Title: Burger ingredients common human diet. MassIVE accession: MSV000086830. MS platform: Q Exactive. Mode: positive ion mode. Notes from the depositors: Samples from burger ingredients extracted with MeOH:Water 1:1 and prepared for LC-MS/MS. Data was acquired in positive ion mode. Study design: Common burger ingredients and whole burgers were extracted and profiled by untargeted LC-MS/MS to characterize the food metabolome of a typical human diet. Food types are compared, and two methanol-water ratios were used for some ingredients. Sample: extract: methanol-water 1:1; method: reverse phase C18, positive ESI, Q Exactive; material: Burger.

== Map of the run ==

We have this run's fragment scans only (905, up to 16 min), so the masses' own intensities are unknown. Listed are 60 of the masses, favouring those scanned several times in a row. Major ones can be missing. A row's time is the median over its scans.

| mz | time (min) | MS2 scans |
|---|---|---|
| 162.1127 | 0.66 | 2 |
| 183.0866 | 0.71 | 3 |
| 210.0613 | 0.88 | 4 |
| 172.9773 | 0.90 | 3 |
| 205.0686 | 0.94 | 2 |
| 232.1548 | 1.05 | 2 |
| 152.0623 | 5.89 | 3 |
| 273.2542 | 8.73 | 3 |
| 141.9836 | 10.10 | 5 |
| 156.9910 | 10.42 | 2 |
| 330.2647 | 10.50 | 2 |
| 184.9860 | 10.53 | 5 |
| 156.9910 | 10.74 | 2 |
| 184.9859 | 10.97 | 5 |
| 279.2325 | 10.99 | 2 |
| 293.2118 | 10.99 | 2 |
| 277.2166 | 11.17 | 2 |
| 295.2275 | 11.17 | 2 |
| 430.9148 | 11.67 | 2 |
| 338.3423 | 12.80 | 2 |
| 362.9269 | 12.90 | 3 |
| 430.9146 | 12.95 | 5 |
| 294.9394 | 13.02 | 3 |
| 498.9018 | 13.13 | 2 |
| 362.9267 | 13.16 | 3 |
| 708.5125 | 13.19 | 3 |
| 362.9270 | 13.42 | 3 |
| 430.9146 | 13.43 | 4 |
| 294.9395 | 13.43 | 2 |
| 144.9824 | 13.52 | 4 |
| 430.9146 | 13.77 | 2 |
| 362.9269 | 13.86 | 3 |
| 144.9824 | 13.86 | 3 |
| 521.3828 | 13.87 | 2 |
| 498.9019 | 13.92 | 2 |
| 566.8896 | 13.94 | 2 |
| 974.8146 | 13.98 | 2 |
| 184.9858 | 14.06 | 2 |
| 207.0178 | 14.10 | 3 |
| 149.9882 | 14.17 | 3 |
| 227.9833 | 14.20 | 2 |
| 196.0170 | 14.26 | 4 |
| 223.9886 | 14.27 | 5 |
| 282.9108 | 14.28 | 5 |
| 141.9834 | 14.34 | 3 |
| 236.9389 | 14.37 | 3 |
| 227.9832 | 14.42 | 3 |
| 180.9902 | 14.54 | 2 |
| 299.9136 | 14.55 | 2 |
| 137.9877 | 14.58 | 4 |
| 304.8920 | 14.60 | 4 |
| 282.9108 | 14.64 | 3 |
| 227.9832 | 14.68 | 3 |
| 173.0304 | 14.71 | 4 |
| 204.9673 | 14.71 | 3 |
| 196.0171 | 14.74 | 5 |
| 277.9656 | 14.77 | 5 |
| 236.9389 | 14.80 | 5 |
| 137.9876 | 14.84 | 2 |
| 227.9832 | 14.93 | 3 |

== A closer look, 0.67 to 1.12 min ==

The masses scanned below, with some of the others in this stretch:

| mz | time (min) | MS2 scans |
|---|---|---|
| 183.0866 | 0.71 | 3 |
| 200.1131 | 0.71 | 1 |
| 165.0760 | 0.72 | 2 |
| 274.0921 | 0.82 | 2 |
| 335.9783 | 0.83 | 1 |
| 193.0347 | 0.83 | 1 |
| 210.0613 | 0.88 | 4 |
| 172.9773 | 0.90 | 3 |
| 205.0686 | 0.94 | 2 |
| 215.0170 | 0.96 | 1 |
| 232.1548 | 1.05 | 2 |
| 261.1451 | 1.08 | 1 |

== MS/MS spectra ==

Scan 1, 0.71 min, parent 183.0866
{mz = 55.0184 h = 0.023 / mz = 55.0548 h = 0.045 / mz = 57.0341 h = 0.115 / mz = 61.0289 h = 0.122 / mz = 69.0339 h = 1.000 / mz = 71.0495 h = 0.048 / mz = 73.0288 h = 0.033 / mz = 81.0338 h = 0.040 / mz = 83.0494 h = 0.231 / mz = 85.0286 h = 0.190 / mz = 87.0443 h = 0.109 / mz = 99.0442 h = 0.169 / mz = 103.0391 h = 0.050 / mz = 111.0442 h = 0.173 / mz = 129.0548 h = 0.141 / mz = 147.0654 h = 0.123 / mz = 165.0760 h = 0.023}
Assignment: Tentative: Mannitol (C6H14O6, [M+H]+), OCC(O)C(O)C(O)C(O)CO, or a close isomer. A positional isomer or stereoisomer could give the same spectrum.

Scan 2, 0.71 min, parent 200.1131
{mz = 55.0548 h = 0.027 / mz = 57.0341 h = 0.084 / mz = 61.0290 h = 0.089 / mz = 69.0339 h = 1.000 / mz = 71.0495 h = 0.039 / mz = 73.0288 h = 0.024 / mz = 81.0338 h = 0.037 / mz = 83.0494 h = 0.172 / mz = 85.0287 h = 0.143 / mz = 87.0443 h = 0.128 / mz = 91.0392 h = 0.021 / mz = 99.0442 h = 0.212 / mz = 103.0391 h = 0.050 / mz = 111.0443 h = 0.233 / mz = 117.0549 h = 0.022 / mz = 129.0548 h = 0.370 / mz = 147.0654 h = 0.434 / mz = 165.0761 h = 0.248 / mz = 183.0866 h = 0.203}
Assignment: Appears at about the same time as scan 1, and together they fit one molecule, C6H14O6, as [M+H]+ there and [M+NH4]+ here. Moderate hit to Mannitol, OCC(O)C(O)C(O)C(O)CO; C6H14O6 as [M+NH4]+. The formula is firmer than the structure. Regioisomers cannot be ruled out by MS2.

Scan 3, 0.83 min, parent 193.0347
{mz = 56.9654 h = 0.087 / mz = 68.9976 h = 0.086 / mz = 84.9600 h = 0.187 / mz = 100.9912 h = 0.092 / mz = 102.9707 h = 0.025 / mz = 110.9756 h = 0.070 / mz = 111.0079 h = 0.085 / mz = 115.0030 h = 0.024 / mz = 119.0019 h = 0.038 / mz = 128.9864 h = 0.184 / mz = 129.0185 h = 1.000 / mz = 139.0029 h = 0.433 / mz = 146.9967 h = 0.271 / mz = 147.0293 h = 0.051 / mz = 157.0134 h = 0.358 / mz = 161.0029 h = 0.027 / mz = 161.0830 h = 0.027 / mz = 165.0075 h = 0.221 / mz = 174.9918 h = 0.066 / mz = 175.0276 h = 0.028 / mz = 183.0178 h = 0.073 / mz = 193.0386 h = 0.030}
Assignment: C6H9O7+; most likely C6H8O7 as [M+H]+. No structure assigned. (p = 1.00).
Structure candidates for C6H8O7 [M+H]+, most likely first: Citric acid, O=C(O)CC(O)(CC(=O)O)C(=O)O: 48%; 2-(dioxiran-3-ylmethyl)-2-hydroxybutanedioic acid, O=C(O)CC(O)(CC1OO1)C(=O)O: 17%; 2-[(3R)-3,5,5-trihydroxy-2-oxooxolan-3-yl]acetic acid, O=C(O)CC1(O)CC(O)(O)OC1=O: 13%; 2-(1-hydroperoxyethenyl)-2-hydroxybutanedioic acid, C=C(OO)C(O)(CC(=O)O)C(=O)O: 6%; 3-formyloxy-3-hydroxypentanedioic acid, O=COC(O)(CC(=O)O)CC(=O)O: 4%; something else: 12%

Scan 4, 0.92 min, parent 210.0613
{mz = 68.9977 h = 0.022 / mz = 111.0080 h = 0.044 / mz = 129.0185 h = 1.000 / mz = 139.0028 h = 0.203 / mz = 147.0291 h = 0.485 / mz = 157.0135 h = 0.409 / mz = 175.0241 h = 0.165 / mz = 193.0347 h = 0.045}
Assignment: Comes out with scan 3, and together they fit one molecule, C6H8O7, as [M+H]+ there and [M+NH4]+ here. [M+NH4]+, C6H8O7, O=C(O)CC(O)(CC(=O)O)C(=O)O, Citric acid [level 2] Stereochemistry is not determined.

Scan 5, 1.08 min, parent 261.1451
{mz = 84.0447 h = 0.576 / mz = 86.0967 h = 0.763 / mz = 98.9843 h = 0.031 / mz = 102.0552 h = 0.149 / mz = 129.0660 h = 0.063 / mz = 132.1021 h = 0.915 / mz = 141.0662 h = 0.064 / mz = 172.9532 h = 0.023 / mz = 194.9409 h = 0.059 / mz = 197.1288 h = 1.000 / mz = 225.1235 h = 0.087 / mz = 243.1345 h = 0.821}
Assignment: C11H21N2O5+; most likely C11H20N2O5 as [M+H]+. No structure assigned. (p = 0.97).
Structure candidates for C11H20N2O5 [M+H]+, most likely first: Glu-Leu, CC(C)CC(NC(=O)C(N)CCC(=O)O)C(=O)O: 50%; glutamylisoleucine, CCC(C)C(NC(=O)C(N)CCC(=O)O)C(=O)O: 4%; something else: 46%

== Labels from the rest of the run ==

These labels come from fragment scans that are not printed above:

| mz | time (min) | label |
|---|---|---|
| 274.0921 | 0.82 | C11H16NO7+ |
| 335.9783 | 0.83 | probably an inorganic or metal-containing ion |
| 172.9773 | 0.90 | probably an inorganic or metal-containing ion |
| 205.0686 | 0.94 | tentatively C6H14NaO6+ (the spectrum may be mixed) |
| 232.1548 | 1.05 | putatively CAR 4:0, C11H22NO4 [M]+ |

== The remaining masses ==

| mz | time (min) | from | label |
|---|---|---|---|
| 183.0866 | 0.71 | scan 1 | tentatively Mannitol or an isomer, C6H14O6 [M+H]+ |
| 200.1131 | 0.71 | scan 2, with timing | probably [M+NH4]+ of the molecule that gives 183.0866 (tentatively Mannitol or an isomer) |
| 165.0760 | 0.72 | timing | probably [M+H-H2O]+ of the molecule that gives 183.0866 (tentatively Mannitol or an isomer) |
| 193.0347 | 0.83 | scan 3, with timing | probably [M+H]+ of the molecule that gives 210.0613 (putatively Citric acid) |
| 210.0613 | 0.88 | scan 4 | putatively Citric acid, C6H8O7 [M+NH4]+ |
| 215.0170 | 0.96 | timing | probably [M+Na]+ of the molecule that gives 210.0613 (putatively Citric acid) |
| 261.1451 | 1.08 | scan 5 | probably C11H20N2O5 [M+H]+ |

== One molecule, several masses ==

- At 0.71 min, 3 masses probably come from one molecule, tentatively Mannitol or an isomer (C6H14O6): 183.0866 [M+H]+, 200.1131 [M+NH4]+ and 165.0760 [M+H-H2O]+.
- At 0.88 min, 3 masses probably come from one molecule, putatively Citric acid (C6H8O7): 210.0613 [M+NH4]+, 193.0347 [M+H]+ and 215.0170 [M+Na]+.